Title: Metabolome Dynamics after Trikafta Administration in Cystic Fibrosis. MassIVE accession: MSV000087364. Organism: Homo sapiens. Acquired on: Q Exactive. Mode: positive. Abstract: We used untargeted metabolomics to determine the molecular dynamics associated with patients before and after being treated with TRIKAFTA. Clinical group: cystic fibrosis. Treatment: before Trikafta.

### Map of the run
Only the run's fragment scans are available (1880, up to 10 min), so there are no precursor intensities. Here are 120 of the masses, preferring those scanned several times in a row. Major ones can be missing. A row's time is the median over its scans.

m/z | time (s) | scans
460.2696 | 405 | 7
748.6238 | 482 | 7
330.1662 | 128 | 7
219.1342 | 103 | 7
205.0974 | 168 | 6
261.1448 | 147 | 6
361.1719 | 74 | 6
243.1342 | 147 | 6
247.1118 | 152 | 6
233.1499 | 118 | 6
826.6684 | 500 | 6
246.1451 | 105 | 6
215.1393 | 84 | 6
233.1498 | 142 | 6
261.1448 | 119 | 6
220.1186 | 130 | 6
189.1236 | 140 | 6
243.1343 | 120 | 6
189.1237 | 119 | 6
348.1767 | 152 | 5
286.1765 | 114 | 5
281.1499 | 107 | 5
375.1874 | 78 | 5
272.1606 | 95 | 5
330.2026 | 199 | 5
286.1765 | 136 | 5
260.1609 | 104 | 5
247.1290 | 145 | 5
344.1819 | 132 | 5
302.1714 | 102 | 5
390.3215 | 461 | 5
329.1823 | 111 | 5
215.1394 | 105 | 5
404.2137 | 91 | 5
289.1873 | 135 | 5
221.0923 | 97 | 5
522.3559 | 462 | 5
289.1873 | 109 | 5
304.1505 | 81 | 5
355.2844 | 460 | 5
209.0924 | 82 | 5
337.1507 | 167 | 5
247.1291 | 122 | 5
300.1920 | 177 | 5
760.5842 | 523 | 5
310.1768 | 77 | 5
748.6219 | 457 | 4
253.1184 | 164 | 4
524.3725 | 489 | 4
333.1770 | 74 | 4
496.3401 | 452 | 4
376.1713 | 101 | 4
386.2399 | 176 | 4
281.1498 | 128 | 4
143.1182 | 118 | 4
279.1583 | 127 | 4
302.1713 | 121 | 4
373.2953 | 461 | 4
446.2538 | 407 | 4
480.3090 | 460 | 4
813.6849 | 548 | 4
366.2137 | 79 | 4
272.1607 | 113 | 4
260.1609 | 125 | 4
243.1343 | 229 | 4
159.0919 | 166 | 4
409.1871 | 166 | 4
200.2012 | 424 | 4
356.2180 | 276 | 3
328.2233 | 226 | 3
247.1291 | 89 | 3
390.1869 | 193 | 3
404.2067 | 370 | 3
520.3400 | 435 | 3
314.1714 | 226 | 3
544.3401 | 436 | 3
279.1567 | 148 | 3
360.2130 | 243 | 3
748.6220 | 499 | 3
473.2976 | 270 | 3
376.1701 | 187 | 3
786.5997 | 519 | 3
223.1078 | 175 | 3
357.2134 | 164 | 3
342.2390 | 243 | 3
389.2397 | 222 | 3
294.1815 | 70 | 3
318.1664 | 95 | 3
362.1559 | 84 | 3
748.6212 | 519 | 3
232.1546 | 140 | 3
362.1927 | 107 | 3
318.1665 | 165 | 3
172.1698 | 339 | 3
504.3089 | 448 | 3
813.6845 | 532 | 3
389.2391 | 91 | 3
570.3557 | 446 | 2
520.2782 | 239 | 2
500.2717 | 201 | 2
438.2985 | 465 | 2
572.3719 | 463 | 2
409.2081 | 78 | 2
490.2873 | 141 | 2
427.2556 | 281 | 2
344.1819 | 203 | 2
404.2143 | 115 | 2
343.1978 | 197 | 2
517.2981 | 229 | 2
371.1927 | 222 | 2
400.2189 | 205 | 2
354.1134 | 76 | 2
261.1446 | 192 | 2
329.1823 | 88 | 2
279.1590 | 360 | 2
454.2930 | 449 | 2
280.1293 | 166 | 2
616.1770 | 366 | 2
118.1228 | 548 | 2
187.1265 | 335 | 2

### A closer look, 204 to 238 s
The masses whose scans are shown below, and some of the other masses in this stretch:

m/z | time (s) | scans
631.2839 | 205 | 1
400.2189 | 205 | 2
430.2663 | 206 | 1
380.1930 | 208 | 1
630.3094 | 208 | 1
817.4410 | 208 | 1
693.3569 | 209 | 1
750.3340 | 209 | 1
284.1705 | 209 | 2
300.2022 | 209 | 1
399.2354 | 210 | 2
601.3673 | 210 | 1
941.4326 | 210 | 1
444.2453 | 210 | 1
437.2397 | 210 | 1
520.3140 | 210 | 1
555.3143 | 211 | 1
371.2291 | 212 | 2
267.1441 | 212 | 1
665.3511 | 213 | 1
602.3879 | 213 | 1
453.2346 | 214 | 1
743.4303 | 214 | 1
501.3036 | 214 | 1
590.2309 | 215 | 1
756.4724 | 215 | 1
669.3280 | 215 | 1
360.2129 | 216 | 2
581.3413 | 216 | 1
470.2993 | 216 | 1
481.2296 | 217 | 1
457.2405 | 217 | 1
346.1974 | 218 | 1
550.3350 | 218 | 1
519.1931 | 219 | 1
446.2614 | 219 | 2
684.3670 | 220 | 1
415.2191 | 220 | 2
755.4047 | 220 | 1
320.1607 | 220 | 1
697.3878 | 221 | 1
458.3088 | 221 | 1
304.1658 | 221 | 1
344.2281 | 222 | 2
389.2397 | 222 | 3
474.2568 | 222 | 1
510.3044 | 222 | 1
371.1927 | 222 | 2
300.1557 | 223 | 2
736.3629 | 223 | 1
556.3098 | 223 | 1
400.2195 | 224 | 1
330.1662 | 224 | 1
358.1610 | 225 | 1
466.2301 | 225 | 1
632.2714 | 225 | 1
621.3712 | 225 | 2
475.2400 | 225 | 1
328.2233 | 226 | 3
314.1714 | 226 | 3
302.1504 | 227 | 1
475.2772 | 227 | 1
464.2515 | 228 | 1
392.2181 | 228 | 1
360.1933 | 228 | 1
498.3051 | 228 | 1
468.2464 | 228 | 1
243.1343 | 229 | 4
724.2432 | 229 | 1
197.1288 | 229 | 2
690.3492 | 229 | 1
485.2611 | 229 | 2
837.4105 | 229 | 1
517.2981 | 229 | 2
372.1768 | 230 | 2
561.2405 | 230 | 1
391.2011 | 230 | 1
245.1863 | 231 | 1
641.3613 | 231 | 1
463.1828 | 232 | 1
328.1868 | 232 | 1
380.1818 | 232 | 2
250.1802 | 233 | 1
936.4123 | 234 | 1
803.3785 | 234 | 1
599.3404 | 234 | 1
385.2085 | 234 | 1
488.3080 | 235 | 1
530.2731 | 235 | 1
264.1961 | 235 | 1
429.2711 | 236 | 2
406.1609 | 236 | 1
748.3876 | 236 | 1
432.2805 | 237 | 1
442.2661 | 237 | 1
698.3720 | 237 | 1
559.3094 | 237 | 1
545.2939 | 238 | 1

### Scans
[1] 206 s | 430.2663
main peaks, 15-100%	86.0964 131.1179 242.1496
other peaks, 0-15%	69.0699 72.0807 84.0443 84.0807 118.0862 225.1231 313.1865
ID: Likely formula C19H35N5O6 ([M+H]+, ion C19H36N5O6+). Class: Carboxylic acids and derivatives.
Structure candidates for C19H35N5O6 [M+H]+, most likely first: CC(C)CC(N)C(=O)NC(CCC(N)=O)C(=O)NC(C)C(=O)NC(C(=O)O)C(C)C, p=24%; CCC(C)C(N)C(=O)NC(CCC(N)=O)C(=O)NC(C)C(=O)NC(C(=O)O)C(C)C (in silico), p=15%; not listed, p=61%
Fragment ions: 69.0699 = C5H9+; 72.0807 = C4H10N+; 84.0443 = C4H6NO+; 84.0807 = C5H10N+; 86.0964 = C5H12N+; 118.0862 = C5H12NO2+; 131.1179 = C6H15N2O+; 225.1231 = C11H17N2O3+; 242.1496 = C11H20N3O3+ (C8H16N2O3 lost); 313.1865 = C14H25N4O4+ (C5H11NO2 lost)

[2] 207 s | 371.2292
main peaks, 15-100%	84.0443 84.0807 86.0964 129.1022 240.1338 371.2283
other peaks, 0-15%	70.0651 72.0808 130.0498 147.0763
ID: Composition C17H31N4O5+; not identified further.
Structure candidates, most likely first: Glu-Lys-Leu, CC(C)CC(NC(=O)C(CCCCN)NC(=O)C(N)CCC(=O)O)C(=O)O as [M+H-H2O]+, p=6%; CC(C)CC(NC(=O)C(CCCCN)NC(=O)C1CCC(=O)N1)C(=O)O as [M+H]+ (in silico), p=4%; Glu-Lys-Ile, CCC(C)C(NC(=O)C(CCCCN)NC(=O)C(N)CCC(=O)O)C(=O)O as [M+H-H2O]+, p=4%; not listed, p=86%
Fragment ions: 70.0651 = C4H8N+; 72.0808 = C4H10N+; 84.0443 = C4H6NO+; 84.0807 = C5H10N+; 86.0964 = C5H12N+; 129.1022 = C6H13N2O+; 130.0498 = C5H8NO3+; 147.0763 = C5H11N2O3+; 240.1338 = C11H18N3O3+ (C6H13NO2 lost); 371.2283 = precursor

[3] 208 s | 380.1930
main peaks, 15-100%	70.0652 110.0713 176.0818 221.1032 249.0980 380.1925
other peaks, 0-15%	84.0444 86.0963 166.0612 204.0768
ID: Likely formula C17H25N5O5 ([M+H]+, ion C17H26N5O5+).
Fragment ions: 70.0652 = C4H8N+; 84.0444 = C4H6NO+; 86.0963 = C5H12N+; 110.0713 = C5H8N3+; 166.0612 = C7H8N3O2+; 176.0818 = C9H10N3O+; 204.0768 = C10H10N3O2+ (C7H16N2O3 lost); 221.1032 = C10H13N4O2+ (C7H13NO3 lost); 249.0980 = C11H13N4O3+ (C6H13NO2 lost); 380.1925 = precursor

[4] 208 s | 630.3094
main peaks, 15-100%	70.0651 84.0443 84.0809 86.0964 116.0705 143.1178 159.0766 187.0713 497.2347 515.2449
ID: Likely formula C26H43N7O11 ([M+H]+, ion C26H44N7O11+).
Fragment ions: 70.0651 = C4H8N+; 84.0443 = C4H6NO+; 84.0809 = C5H10N+; 86.0964 = C5H12N+; 116.0705 = C5H10NO2+; 143.1178 = C7H15N2O+; 159.0766 = C6H11N2O3+; 187.0713 = C7H11N2O4+; 497.2347 = C21H33N6O8+ (C5H11NO3 lost); 515.2449 = C21H35N6O9+ (C5H9NO2 lost)

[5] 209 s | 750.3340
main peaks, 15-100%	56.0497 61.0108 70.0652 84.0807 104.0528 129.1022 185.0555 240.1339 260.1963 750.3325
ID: Likely formula C30H51N7O13S ([M+H]+, ion C30H52N7O13S+). Class: Polypeptides.
Fragment ions: 56.0497 = C3H6N+; 61.0108 = C2H5S+; 70.0652 = C4H8N+; 84.0807 = C5H10N+; 104.0528 = C4H10NS+; 129.1022 = C6H13N2O+; 185.0555 = C7H9N2O4+; 240.1339 = C11H18N3O3+; 260.1963 = C12H26N3O3+; 750.3325 = precursor

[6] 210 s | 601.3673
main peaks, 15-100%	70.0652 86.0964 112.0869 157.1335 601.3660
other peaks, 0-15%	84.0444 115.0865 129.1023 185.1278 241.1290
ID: Likely formula C26H48N8O8 ([M+H]+, ion C26H49N8O8+).
Fragment ions: 70.0652 = C4H8N+; 84.0444 = C4H6NO+; 86.0964 = C5H12N+; 112.0869 = C5H10N3+; 115.0865 = C5H11N2O+; 129.1023 = C6H13N2O+; 157.1335 = C8H17N2O+; 185.1278 = C9H17N2O2+; 601.3660 = precursor

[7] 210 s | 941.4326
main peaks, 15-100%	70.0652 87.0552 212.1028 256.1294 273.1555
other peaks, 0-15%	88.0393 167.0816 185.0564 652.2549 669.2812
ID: By mass alone: 167.0816 C8H11N2O2+, 88.0393 C3H6NO2+, 87.0552 C3H7N2O+, 70.0652 C4H8N+. Often a marker: 70.0652 (proline immonium); isomers are possible.

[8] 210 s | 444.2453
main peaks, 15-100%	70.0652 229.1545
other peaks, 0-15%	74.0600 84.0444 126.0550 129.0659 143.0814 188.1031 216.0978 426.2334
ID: Likely formula C19H33N5O7 ([M+H]+, ion C19H34N5O7+).
Fragment ions: 70.0652 = C4H8N+; 74.0600 = C3H8NO+; 84.0444 = C4H6NO+; 126.0550 = C6H8NO2+; 129.0659 = C5H9N2O2+; 143.0814 = C6H11N2O2+; 188.1031 = C7H14N3O3+; 216.0978 = C8H14N3O4+; 229.1545 = C11H21N2O3+; 426.2334 = C19H32N5O6+ (H2O lost)

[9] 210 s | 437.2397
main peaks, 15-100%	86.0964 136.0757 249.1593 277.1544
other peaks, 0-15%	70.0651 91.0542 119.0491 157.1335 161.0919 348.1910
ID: Likely formula C21H32N4O6 ([M+H]+, ion C21H33N4O6+). Class: Polypeptides.
Structure candidates for C21H32N4O6 [M+H]+, most likely first: CC(C)CC(NC(=O)C(N)Cc1ccc(O)cc1)C(=O)NC(C)C(=O)NC(C)C(=O)O (in silico), p=11%; CCC(C)C(NC(=O)C(N)Cc1ccc(O)cc1)C(=O)NC(C)C(=O)NC(C)C(=O)O (in silico), p=6%; not listed, p=83%
Fragment ions: 70.0651 = C4H8N+; 86.0964 = C5H12N+; 91.0542 = C7H7+; 119.0491 = C8H7O+; 136.0757 = C8H10NO+; 161.0919 = C6H13N2O3+; 249.1593 = C14H21N2O2+ (C7H12N2O4 lost); 277.1544 = C15H21N2O3+ (C6H12N2O3 lost); 348.1910 = C18H26N3O4+ (C3H7NO2 lost)

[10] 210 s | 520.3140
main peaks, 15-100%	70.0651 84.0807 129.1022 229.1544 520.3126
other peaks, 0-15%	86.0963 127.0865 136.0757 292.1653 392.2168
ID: Likely formula C26H41N5O6 ([M+H]+, ion C26H42N5O6+).
Structure candidates for C26H41N5O6 [M+H]+, most likely first: CCC(C)C(NC(=O)C1CCCN1C(=O)C(Cc1ccc(O)cc1)NC(=O)C(N)CCCCN)C(=O)O (in silico), p=11%; CC(C)CC(NC(=O)C1CCCN1C(=O)C(Cc1ccc(O)cc1)NC(=O)C(N)CCCCN)C(=O)O (in silico), p=9%; not listed, p=80%
Fragment ions: 70.0651 = C4H8N+; 84.0807 = C5H10N+; 129.1022 = C6H13N2O+; 136.0757 = C8H10NO+; 229.1544 = C11H21N2O3+; 292.1653 = C15H22N3O3+; 392.2168 = C20H30N3O5+ (C6H12N2O lost); 520.3126 = precursor

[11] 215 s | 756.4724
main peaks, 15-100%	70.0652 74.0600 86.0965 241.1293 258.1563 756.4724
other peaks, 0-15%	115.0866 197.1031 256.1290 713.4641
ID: Neutral losses: HNCO to 713.4641. By mass alone: 115.0866 C5H11N2O+, 86.0965 C5H12N+, 74.0600 C3H8NO+, 70.0652 C4H8N+. Often a marker: 86.0965 (leucine or isoleucine immonium), 70.0652 (proline immonium); isomers are possible.

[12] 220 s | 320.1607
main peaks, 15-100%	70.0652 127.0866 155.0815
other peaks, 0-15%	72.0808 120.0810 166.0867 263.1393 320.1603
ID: Likely Gly-Pro-Phe, NCC(=O)N1CCCC1C(=O)NC(Cc1ccccc1)C(=O)O or a close isomer (C16H21N3O4, [M+H]+). Class: Polypeptides.
Fragment ions: 70.0652 = C4H8N+; 120.0810 = C8H10N+; 127.0866 = C6H11N2O+ (C10H11NO3 lost); 155.0815 = C7H11N2O2+ (C9H11NO2 lost); 263.1393 = C14H19N2O3+ (C2H3NO lost); 320.1603 = precursor

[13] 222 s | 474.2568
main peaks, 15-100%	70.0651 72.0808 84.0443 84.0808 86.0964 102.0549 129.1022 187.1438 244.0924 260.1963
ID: Ion formula probably C20H36N5O8+.
Fragment ions: 70.0651 = C4H8N+; 72.0808 = C4H10N+; 84.0443 = C4H6NO+; 84.0808 = C5H10N+; 86.0964 = C5H12N+; 102.0549 = C4H8NO2+; 129.1022 = C6H13N2O+; 187.1438 = C9H19N2O2+; 244.0924 = C9H14N3O5+; 260.1963 = C12H26N3O3+

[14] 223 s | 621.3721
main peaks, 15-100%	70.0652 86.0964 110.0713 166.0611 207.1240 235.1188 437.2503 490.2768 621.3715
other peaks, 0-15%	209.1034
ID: Likely formula C29H48N8O7 ([M+H]+, ion C29H49N8O7+). Class: Polypeptides.
Fragment ions: 70.0652 = C4H8N+; 86.0964 = C5H12N+; 110.0713 = C5H8N3+; 166.0611 = C7H8N3O2+; 207.1240 = C10H15N4O+; 209.1034 = C9H13N4O2+; 235.1188 = C11H15N4O2+; 437.2503 = C20H33N6O5+ (C9H16N2O2 lost); 490.2768 = C23H36N7O5+ (C6H13NO2 lost); 621.3715 = precursor

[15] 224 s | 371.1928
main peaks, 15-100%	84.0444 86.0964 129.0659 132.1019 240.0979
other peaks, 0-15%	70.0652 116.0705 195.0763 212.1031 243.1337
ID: Likely formula C16H26N4O6 ([M+H]+, ion C16H27N4O6+).
Structure candidates for C16H26N4O6 [M+H]+, most likely first: CC(C)CC(NC(=O)C(CCC(N)=O)NC(=O)C1CCC(=O)N1)C(=O)O (in silico), p=9%; CCC(C)C(NC(=O)C(CCC(N)=O)NC(=O)C1CCC(=O)N1)C(=O)O (in silico), p=3%; not listed, p=88%
Fragment ions: 70.0652 = C4H8N+; 84.0444 = C4H6NO+; 86.0964 = C5H12N+; 116.0705 = C5H10NO2+; 129.0659 = C5H9N2O2+; 132.1019 = C6H14NO2+; 195.0763 = C9H11N2O3+ (C7H16N2O3 lost); 212.1031 = C9H14N3O3+ (C7H13NO3 lost); 240.0979 = C10H14N3O4+ (C6H13NO2 lost); 243.1337 = C11H19N2O4+ (C5H8N2O2 lost)

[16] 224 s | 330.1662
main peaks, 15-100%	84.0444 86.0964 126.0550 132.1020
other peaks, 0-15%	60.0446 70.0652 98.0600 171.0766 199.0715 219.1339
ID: Likely formula C14H23N3O6 ([M+H]+, ion C14H24N3O6+). Class: Carboxylic acids and derivatives.
Structure candidates for C14H23N3O6 [M+H]+, most likely first: CC(C)CC(NC(=O)C(CO)NC(=O)C1CCC(=O)N1)C(=O)O (in silico), p=7%; CCC(C)C(NC(=O)C(CO)NC(=O)C1CCC(=O)N1)C(=O)O (in silico), p=7%; not listed, p=86%
Fragment ions: 60.0446 = C2H6NO+; 70.0652 = C4H8N+; 84.0444 = C4H6NO+; 86.0964 = C5H12N+; 98.0600 = C5H8NO+; 126.0550 = C6H8NO2+; 132.1020 = C6H14NO2+ (C8H10N2O4 lost); 171.0766 = C7H11N2O3+ (C7H13NO3 lost); 199.0715 = C8H11N2O4+ (C6H13NO2 lost); 219.1339 = C9H19N2O4+ (C5H5NO2 lost)

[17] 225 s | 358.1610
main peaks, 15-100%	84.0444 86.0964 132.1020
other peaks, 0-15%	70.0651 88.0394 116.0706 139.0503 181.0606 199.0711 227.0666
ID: Likely formula C15H23N3O7 ([M+H]+, ion C15H24N3O7+).
Structure candidates for C15H23N3O7 [M+H]+, most likely first: CCC(C)C(NC(=O)C(CC(=O)O)NC(=O)C1CCC(=O)N1)C(=O)O (in silico), p=14%; not listed, p=86%
Fragment ions: 70.0651 = C4H8N+; 84.0444 = C4H6NO+; 86.0964 = C5H12N+; 88.0394 = C3H6NO2+; 116.0706 = C5H10NO2+; 132.1020 = C6H14NO2+; 139.0503 = C6H7N2O2+; 181.0606 = C8H9N2O3+ (C7H15NO4 lost); 199.0711 = C8H11N2O4+ (C7H13NO3 lost); 227.0666 = C9H11N2O5+ (C6H13NO2 lost)

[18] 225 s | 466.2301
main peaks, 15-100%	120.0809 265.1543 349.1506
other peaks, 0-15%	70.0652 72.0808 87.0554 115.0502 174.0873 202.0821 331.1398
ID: Likely formula C21H31N5O7 ([M+H]+, ion C21H32N5O7+). Class: Polypeptides.
Structure candidates for C21H31N5O7 [M+H]+, most likely first: CC(C)C(NC(=O)C(Cc1ccccc1)NC(=O)C(CO)NC(=O)C(N)CC(N)=O)C(=O)O (in silico), p=22%; not listed, p=78%
Fragment ions: 70.0652 = C4H8N+; 72.0808 = C4H10N+; 87.0554 = C3H7N2O+; 115.0502 = C4H7N2O2+; 120.0809 = C8H10N+; 174.0873 = C6H12N3O3+; 202.0821 = C7H12N3O4+; 265.1543 = C14H21N2O3+; 331.1398 = C16H19N4O4+ (C5H13NO3 lost); 349.1506 = C16H21N4O5+ (C5H11NO2 lost)

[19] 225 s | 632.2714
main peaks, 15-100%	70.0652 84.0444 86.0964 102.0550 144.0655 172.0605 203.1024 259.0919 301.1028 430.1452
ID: By mass alone: 172.0605 C7H10NO4+, 144.0655 C6H10NO3+, 102.0550 C4H8NO2+, 86.0964 C5H12N+, 84.0444 C4H6NO+, 70.0652 C4H8N+. Often a marker: 86.0964 (leucine or isoleucine immonium), 84.0444 (glutamate or glutamine fragment), 70.0652 (proline immonium); isomers are possible.

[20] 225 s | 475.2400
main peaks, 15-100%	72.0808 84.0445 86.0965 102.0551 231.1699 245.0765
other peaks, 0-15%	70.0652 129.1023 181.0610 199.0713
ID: Likely formula C20H34N4O9 ([M+H]+, ion C20H35N4O9+). Class: Polypeptides.
Fragment ions: 70.0652 = C4H8N+; 72.0808 = C4H10N+; 84.0445 = C4H6NO+; 86.0965 = C5H12N+; 102.0551 = C4H8NO2+; 129.1023 = C6H13N2O+; 181.0610 = C8H9N2O3+; 199.0713 = C8H11N2O4+; 231.1699 = C11H23N2O3+; 245.0765 = C9H13N2O6+

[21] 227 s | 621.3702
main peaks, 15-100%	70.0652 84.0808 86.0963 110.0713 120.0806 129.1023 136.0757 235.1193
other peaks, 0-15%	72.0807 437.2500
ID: Likely formula C29H48N8O7 ([M+H]+, ion C29H49N8O7+). Class: Polypeptides. A better scan would help confirm this.
Fragment ions: 70.0652 = C4H8N+; 72.0807 = C4H10N+; 84.0808 = C5H10N+; 86.0963 = C5H12N+; 110.0713 = C5H8N3+; 120.0806 = C8H10N+; 129.1023 = C6H13N2O+; 136.0757 = C8H10NO+; 235.1193 = C11H15N4O2+; 437.2500 = C20H33N6O5+ (C9H16N2O2 lost)

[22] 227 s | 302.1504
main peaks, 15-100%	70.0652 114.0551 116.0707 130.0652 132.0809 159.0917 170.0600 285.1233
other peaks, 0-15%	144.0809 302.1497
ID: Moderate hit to trp-pro, NC(Cc1c[nH]c2ccccc12)C(=O)N1CCCC1C(=O)O; C16H19N3O3 as [M+H]+. The formula is firmer than the structure. Compound class: Organic acids and derivatives / Carboxylic acids and derivatives.
Fragment ions: 132.0809 = C9H10N+ (C7H10N2O3 lost); 144.0809 = C10H10N+ (C6H10N2O3 lost); 159.0917 = C10H11N2+ (C6H9NO3 lost); 170.0600 = C11H8NO+ (C5H12N2O2 lost); 285.1233 = C16H17N2O3+ (NH3 lost); 302.1497 = precursor

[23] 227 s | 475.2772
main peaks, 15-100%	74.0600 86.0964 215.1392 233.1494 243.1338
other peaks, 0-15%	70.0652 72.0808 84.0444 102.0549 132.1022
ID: Likely formula C21H38N4O8 ([M+H]+, ion C21H39N4O8+).
Fragment ions: 70.0652 = C4H8N+; 72.0808 = C4H10N+; 74.0600 = C3H8NO+; 84.0444 = C4H6NO+; 86.0964 = C5H12N+; 102.0549 = C4H8NO2+; 132.1022 = C6H14NO2+; 215.1392 = C10H19N2O3+; 233.1494 = C10H21N2O4+; 243.1338 = C11H19N2O4+

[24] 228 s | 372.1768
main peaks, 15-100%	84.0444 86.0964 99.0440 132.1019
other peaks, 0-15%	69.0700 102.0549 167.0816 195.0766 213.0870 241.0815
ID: Composition C16H26N3O7+; not identified further. Class: Carboxylic acids and derivatives.
Structure candidates for C16H27N3O8 [M+H-H2O]+, most likely first: Glu-Glu-Leu, CC(C)CC(NC(=O)C(CCC(=O)O)NC(=O)C(N)CCC(=O)O)C(=O)O, p=10%; Glu-Glu-Ile, CCC(C)C(NC(=O)C(CCC(=O)O)NC(=O)C(N)CCC(=O)O)C(=O)O, p=4%; not listed, p=86%
Fragment ions: 69.0700 = C5H9+; 84.0444 = C4H6NO+; 86.0964 = C5H12N+; 99.0440 = C5H7O2+; 102.0549 = C4H8NO2+; 132.1019 = C6H14NO2+; 167.0816 = C8H11N2O2+; 195.0766 = C9H11N2O3+ (C7H15NO4 lost); 213.0870 = C9H13N2O4+ (C7H13NO3 lost); 241.0815 = C10H13N2O5+ (C6H13NO2 lost)

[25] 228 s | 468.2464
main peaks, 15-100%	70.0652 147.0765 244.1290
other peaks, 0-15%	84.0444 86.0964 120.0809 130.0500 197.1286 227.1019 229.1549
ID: Composition C21H34N5O7+; not identified further. Class: Polypeptides.
Fragment ions: 70.0652 = C4H8N+; 84.0444 = C4H6NO+; 86.0964 = C5H12N+; 130.0500 = C5H8NO3+; 147.0765 = C5H11N2O3+; 244.1290 = C10H18N3O4+

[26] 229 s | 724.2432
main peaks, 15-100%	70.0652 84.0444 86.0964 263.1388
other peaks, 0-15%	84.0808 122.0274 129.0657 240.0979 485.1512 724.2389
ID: By mass alone: 129.0657 C5H9N2O2+, 86.0964 C5H12N+, 84.0808 C5H10N+, 84.0444 C4H6NO+, 70.0652 C4H8N+. Often a marker: 86.0964 (leucine or isoleucine immonium), 84.0444 (glutamate or glutamine fragment), 70.0652 (proline immonium); isomers are possible.

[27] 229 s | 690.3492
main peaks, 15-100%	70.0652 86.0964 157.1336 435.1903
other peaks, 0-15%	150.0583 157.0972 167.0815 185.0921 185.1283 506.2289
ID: Likely formula C29H51N7O10S ([M+H]+, ion C29H52N7O10S+). Class: Polypeptides.
Fragment ions: 70.0652 = C4H8N+; 86.0964 = C5H12N+; 150.0583 = C5H12NO2S+; 157.0972 = C7H13N2O2+; 157.1336 = C8H17N2O+; 167.0815 = C8H11N2O2+; 185.0921 = C8H13N2O3+; 185.1283 = C9H17N2O2+; 435.1903 = C17H31N4O7S+; 506.2289 = C20H36N5O8S+ (C9H16N2O2 lost)

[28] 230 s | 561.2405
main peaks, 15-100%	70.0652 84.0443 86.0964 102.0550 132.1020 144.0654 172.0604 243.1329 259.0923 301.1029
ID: Likely formula C23H36N4O12 ([M+H]+, ion C23H37N4O12+). Class: Polypeptides.
Structure candidates for C23H36N4O12 [M+H]+, most likely first: CCC(C)C(NC(=O)C(CCC(=O)O)NC(=O)C(CCC(=O)O)NC(=O)C(CCC(=O)O)NC(C)=O)C(=O)O (in silico), p=17%; not listed, p=83%
Fragment ions: 70.0652 = C4H8N+; 84.0443 = C4H6NO+; 86.0964 = C5H12N+; 102.0550 = C4H8NO2+; 132.1020 = C6H14NO2+; 144.0654 = C6H10NO3+; 172.0604 = C7H10NO4+; 243.1329 = C11H19N2O4+; 259.0923 = C10H15N2O6+; 301.1029 = C12H17N2O7+

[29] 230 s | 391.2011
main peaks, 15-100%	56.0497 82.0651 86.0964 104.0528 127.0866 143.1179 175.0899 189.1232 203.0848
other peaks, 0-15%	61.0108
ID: Likely formula C16H30N4O5S ([M+H]+, ion C16H31N4O5S+). Class: Polypeptides.
Fragment ions: 56.0497 = C3H6N+; 61.0108 = C2H5S+; 82.0651 = C5H8N+; 86.0964 = C5H12N+; 104.0528 = C4H10NS+; 127.0866 = C6H11N2O+; 143.1179 = C7H15N2O+; 175.0899 = C7H15N2OS+; 189.1232 = C8H17N2O3+

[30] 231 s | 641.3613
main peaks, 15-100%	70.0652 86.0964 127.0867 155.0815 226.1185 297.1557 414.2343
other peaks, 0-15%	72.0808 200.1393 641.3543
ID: Likely formula C28H48N8O9 ([M+H]+, ion C28H49N8O9+). Class: Carboxylic acids and derivatives.
Fragment ions: 70.0652 = C4H8N+; 72.0808 = C4H10N+; 86.0964 = C5H12N+; 127.0867 = C6H11N2O+; 155.0815 = C7H11N2O2+; 200.1393 = C9H18N3O2+; 226.1185 = C10H16N3O3+; 297.1557 = C13H21N4O4+; 414.2343 = C18H32N5O6+; 641.3543 = precursor

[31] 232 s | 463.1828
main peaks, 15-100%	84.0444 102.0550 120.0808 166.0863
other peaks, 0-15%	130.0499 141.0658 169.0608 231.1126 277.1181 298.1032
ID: Likely formula C21H26N4O8 ([M+H]+, ion C21H27N4O8+).
Structure candidates, most likely first: O=C(O)CCC(NC(=O)CNC(=O)C1CCC(=O)N1)C(=O)NC(Cc1ccccc1)C(=O)O as [M+H]+ (in silico), p=17%; NCC(=O)NC(CCC(=O)O)C(=O)NC(CCC(=O)O)C(=O)NC(Cc1ccccc1)C(=O)O as [M+H-H2O]+ (in silico), p=3%; not listed, p=80%
Fragment ions: 84.0444 = C4H6NO+; 102.0550 = C4H8NO2+; 120.0808 = C8H10N+; 130.0499 = C5H8NO3+; 141.0658 = C6H9N2O2+; 166.0863 = C9H12NO2+; 169.0608 = C7H9N2O3+; 231.1126 = C13H15N2O2+; 277.1181 = C14H17N2O4+ (C7H10N2O4 lost); 298.1032 = C12H16N3O6+ (C9H11NO2 lost)

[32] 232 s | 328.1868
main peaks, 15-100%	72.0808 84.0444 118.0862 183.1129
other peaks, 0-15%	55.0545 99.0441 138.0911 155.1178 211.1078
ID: Likely formula C15H25N3O5 ([M+H]+, ion C15H26N3O5+).
Structure candidates, most likely first: CC(C)C(NC(=O)C(NC(=O)C1CCC(=O)N1)C(C)C)C(=O)O as [M+H]+ (in silico), p=19%; Glu-Val-Val, CC(C)C(NC(=O)C(NC(=O)C(N)CCC(=O)O)C(C)C)C(=O)O as [M+H-H2O]+, p=11%; not listed, p=70%
Fragment ions: 55.0545 = C4H7+; 72.0808 = C4H10N+; 84.0444 = C4H6NO+; 118.0862 = C5H12NO2+; 183.1129 = C9H15N2O2+ (C6H11NO3 lost); 211.1078 = C10H15N2O3+ (C5H11NO2 lost)

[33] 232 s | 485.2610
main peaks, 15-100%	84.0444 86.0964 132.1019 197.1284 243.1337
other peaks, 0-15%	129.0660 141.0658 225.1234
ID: Ion formula probably C22H37N4O8+. Class: Carboxylic acids and derivatives.
Fragment ions: 84.0444 = C4H6NO+; 86.0964 = C5H12N+; 132.1019 = C6H14NO2+; 197.1284 = C10H17N2O2+; 225.1234 = C11H17N2O3+; 243.1337 = C11H19N2O4+

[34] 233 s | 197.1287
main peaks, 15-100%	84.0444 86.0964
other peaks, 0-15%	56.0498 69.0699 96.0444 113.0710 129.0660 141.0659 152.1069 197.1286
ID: Composition C10H17N2O2+; not identified further. Class: Carboxylic acids and derivatives. Possibly formed in the source.
Fragment ions: 69.0699 = C5H9+ (C5H8N2O2 lost); 84.0444 = C4H6NO+ (C6H11NO lost); 86.0964 = C5H12N+ (C5H5NO2 lost); 96.0444 = C5H6NO+ (C5H11NO lost); 113.0710 = C5H9N2O+ (C5H8O lost); 129.0660 = C5H9N2O2+ (C5H8 lost); 141.0659 = C6H9N2O2+ (C4H8 lost); 152.1069 = C9H14NO+ (CH3NO lost); 197.1286 = precursor

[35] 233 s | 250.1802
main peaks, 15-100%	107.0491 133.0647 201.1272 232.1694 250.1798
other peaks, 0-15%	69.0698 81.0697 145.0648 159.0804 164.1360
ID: C15H23NO2, seen as [M+H]+. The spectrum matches N,O-Didesvenlafaxine, C1CCC(O)(C(CNC)c2ccc(O)cc2)CC1 (MSI level 2). Compound class: Organic oxygen compounds / Organooxygen compounds.
Fragment ions: 69.0698 = C5H9+ (C10H15NO2 lost); 81.0697 = C6H9+ (C9H15NO2 lost); 107.0491 = C7H7O+ (C8H17NO lost); 133.0647 = C9H9O+ (C6H15NO lost); 201.1272 = C14H17O+; 232.1694 = C15H22NO+ (H2O lost); 250.1798 = precursor

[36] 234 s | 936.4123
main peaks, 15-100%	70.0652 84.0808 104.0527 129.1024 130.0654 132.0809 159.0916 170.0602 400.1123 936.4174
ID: Likely formula C41H61N9O14S ([M+H]+, ion C41H62N9O14S+).
Fragment ions: 70.0652 = C4H8N+; 84.0808 = C5H10N+; 104.0527 = C4H10NS+; 129.1024 = C6H13N2O+; 130.0654 = C9H8N+; 132.0809 = C9H10N+; 159.0916 = C10H11N2+; 936.4174 = precursor

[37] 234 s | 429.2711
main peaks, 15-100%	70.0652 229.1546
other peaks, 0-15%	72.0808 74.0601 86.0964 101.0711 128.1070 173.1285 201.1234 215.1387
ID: Likely formula C20H36N4O6 ([M+H]+, ion C20H37N4O6+).
Structure candidates for C20H36N4O6 [M+H]+, most likely first: CCC(C)C(NC(=O)C1CCCN1C(=O)C(NC(=O)C(N)C(C)O)C(C)C)C(=O)O (in silico), p=9%; CC(C)CC(NC(=O)C1CCCN1C(=O)C(NC(=O)C(N)C(C)O)C(C)C)C(=O)O (in silico), p=3%; not listed, p=88%
Fragment ions: 70.0652 = C4H8N+; 72.0808 = C4H10N+; 74.0601 = C3H8NO+; 86.0964 = C5H12N+; 101.0711 = C4H9N2O+; 173.1285 = C8H17N2O2+; 229.1546 = C11H21N2O3+

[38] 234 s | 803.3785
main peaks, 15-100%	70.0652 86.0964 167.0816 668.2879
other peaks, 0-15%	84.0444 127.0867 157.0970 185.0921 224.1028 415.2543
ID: Likely formula C33H54N8O15 ([M+H]+, ion C33H55N8O15+). Class: Polypeptides.
Fragment ions: 70.0652 = C4H8N+; 84.0444 = C4H6NO+; 86.0964 = C5H12N+; 127.0867 = C6H11N2O+; 157.0970 = C7H13N2O2+; 167.0816 = C8H11N2O2+; 185.0921 = C8H13N2O3+; 224.1028 = C10H14N3O3+; 668.2879 = C28H42N7O12+ (C5H13NO3 lost)

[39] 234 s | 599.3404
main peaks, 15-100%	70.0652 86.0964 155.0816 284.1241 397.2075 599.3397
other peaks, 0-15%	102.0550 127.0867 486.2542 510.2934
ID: Likely formula C27H46N6O9 ([M+H]+, ion C27H47N6O9+). Class: Polypeptides.
Fragment ions: 70.0652 = C4H8N+; 86.0964 = C5H12N+; 102.0550 = C4H8NO2+; 127.0867 = C6H11N2O+; 155.0816 = C7H11N2O2+; 284.1241 = C12H18N3O5+; 397.2075 = C18H29N4O6+; 486.2542 = C21H36N5O8+ (C6H11NO lost); 510.2934 = C24H40N5O7+ (C3H7NO2 lost); 599.3397 = precursor

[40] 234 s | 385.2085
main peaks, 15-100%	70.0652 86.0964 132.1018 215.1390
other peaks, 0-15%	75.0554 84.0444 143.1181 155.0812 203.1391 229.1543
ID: Composition C17H29N4O6+; not identified further. Another ion of the same compound would help confirm this.
Fragment ions: 70.0652 = C4H8N+; 86.0964 = C5H12N+; 132.1018 = C6H14NO2+; 143.1181 = C7H15N2O+; 155.0812 = C7H11N2O2+; 203.1391 = C9H19N2O3+ (C8H10N2O3 lost); 215.1390 = C10H19N2O3+ (C7H10N2O3 lost); 229.1543 = C11H21N2O3+ (C6H8N2O3 lost)

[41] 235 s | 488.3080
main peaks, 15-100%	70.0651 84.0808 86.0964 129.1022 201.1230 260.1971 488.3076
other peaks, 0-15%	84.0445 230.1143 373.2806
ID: Likely formula C22H41N5O7 ([M+H]+, ion C22H42N5O7+). Class: Polypeptides.
Fragment ions: 70.0651 = C4H8N+; 84.0445 = C4H6NO+; 84.0808 = C5H10N+; 86.0964 = C5H12N+; 129.1022 = C6H13N2O+; 201.1230 = C9H17N2O3+; 230.1143 = C9H16N3O4+; 260.1971 = C12H26N3O3+; 373.2806 = C18H37N4O4+ (C4H5NO3 lost); 488.3076 = precursor

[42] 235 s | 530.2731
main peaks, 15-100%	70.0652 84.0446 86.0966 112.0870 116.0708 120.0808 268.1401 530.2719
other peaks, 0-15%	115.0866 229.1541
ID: Likely formula C25H35N7O6 ([M+H]+, ion C25H36N7O6+). Class: Polypeptides.
Fragment ions: 70.0652 = C4H8N+; 84.0446 = C4H6NO+; 86.0966 = C5H12N+; 112.0870 = C5H10N3+; 115.0866 = C5H11N2O+; 116.0708 = C5H10NO2+; 120.0808 = C8H10N+; 229.1541 = C11H21N2O3+; 268.1401 = C11H18N5O3+; 530.2719 = precursor

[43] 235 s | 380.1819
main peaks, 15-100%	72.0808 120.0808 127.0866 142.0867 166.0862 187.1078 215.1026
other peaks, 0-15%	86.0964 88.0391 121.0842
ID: [M+H]+ of C18H25N3O6; a weak lead is Asp-Val-Phe, CC(C)C(NC(=O)C(N)CC(=O)O)C(=O)NC(Cc1ccccc1)C(=O)O or something close to it. Class: Polypeptides.
Fragment ions: 72.0808 = C4H10N+; 86.0964 = C5H12N+; 88.0391 = C3H6NO2+; 120.0808 = C8H10N+; 127.0866 = C6H11N2O+; 142.0867 = C7H12NO2+; 166.0862 = C9H12NO2+; 187.1078 = C8H15N2O3+ (C10H11NO3 lost); 215.1026 = C9H15N2O4+ (C9H11NO2 lost)

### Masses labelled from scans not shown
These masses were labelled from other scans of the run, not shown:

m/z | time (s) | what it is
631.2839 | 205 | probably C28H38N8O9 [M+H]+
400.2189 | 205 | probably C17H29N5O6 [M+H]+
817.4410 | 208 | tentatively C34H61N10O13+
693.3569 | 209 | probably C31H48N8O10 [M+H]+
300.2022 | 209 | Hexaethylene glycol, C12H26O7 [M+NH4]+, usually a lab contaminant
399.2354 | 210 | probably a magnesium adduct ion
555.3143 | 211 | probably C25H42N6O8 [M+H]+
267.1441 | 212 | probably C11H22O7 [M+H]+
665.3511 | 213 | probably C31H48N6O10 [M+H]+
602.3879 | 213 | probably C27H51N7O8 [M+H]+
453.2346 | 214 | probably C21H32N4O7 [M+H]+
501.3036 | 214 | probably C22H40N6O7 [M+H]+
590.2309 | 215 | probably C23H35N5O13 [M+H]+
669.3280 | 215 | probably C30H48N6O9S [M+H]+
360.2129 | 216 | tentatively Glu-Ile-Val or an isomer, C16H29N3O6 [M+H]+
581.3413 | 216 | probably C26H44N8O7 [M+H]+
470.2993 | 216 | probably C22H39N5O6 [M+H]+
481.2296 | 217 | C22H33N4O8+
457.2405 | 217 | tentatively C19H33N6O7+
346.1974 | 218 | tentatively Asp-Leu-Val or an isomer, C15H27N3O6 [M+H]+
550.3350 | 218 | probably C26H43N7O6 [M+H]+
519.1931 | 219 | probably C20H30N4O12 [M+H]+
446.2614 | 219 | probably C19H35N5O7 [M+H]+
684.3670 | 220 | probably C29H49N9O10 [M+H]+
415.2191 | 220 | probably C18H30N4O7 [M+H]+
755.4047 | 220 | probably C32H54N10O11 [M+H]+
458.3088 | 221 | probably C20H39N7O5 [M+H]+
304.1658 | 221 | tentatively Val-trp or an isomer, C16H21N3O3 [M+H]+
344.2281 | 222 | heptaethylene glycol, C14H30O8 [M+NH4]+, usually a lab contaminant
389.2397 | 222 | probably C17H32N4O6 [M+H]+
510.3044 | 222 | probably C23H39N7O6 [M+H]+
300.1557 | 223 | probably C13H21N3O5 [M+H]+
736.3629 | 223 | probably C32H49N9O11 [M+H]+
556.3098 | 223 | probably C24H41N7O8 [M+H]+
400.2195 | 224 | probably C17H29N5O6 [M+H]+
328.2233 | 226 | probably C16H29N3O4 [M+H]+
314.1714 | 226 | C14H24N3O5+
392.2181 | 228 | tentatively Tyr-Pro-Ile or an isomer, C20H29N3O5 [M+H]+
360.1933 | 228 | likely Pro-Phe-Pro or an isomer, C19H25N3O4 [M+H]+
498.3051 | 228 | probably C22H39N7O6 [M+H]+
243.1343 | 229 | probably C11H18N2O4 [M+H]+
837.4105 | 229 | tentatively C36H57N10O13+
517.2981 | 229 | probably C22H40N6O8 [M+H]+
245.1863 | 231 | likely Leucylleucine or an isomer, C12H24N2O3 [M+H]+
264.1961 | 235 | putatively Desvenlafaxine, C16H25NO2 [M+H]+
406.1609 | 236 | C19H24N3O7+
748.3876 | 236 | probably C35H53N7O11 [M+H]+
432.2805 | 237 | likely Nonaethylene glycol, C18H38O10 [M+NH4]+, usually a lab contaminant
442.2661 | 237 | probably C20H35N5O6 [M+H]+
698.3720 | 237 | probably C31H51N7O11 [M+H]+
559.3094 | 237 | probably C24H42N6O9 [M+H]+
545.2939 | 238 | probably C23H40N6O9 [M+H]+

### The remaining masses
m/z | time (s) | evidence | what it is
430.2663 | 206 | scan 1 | probably C19H35N5O6 [M+H]+
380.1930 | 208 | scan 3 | probably C17H25N5O5 [M+H]+
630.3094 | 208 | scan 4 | probably C26H43N7O11 [M+H]+
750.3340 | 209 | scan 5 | probably C30H51N7O13S [M+H]+
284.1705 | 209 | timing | probably [M+NH4]+ of the molecule that gives 267.1441 (C11H22O7)
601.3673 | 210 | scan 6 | probably C26H48N8O8 [M+H]+
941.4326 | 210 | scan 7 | unknown
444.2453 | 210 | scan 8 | probably C19H33N5O7 [M+H]+
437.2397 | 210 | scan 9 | probably C21H32N4O6 [M+H]+
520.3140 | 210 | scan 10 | probably C26H41N5O6 [M+H]+
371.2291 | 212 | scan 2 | C17H31N4O5+
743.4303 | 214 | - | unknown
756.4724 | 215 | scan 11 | unknown
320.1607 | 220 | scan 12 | likely Gly-Pro-Phe or an isomer, C16H21N3O4 [M+H]+
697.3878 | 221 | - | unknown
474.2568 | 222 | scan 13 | tentatively C20H36N5O8+
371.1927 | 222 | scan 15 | probably C16H26N4O6 [M+H]+
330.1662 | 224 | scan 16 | probably C14H23N3O6 [M+H]+
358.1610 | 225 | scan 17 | probably C15H23N3O7 [M+H]+
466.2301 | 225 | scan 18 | probably C21H31N5O7 [M+H]+
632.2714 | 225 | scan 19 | unknown
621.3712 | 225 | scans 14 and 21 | probably C29H48N8O7 [M+H]+
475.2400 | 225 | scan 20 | probably C20H34N4O9 [M+H]+
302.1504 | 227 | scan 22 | tentatively trp-pro or an isomer, C16H19N3O3 [M+H]+
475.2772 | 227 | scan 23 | probably C21H38N4O8 [M+H]+
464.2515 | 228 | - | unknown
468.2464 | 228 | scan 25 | C21H34N5O7+
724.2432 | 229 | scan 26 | unknown
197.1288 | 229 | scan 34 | C10H17N2O2+
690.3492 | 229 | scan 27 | probably C29H51N7O10S [M+H]+
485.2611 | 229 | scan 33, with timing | probably [2M+H]+ of the molecule that gives 243.1343 (C11H18N2O4)
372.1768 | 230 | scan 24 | C16H26N3O7+
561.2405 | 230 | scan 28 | probably C23H36N4O12 [M+H]+
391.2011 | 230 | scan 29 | probably C16H30N4O5S [M+H]+
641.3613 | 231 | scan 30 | probably C28H48N8O9 [M+H]+
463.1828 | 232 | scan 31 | probably C21H26N4O8 [M+H]+
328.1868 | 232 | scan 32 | probably C15H25N3O5 [M+H]+
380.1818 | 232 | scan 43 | tentatively Asp-Val-Phe or an isomer, C18H25N3O6 [M+H]+
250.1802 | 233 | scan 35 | putatively N,O-Didesvenlafaxine, C15H23NO2 [M+H]+
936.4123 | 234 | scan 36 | probably C41H61N9O14S [M+H]+
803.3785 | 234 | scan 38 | probably C33H54N8O15 [M+H]+
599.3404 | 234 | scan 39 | probably C27H46N6O9 [M+H]+
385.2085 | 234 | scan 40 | probably C17H29N4O6+
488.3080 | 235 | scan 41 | probably C22H41N5O7 [M+H]+
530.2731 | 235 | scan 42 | probably C25H35N7O6 [M+H]+
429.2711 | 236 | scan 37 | probably C20H36N4O6 [M+H]+

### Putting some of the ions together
- At 212 s, 2 masses probably come from one molecule, C11H22O7: 267.1441 [M+H]+ and 284.1705 [M+NH4]+.
- At 229 s, 2 masses probably come from one molecule, C11H18N2O4: 243.1343 [M+H]+ and 485.2611 [2M+H]+.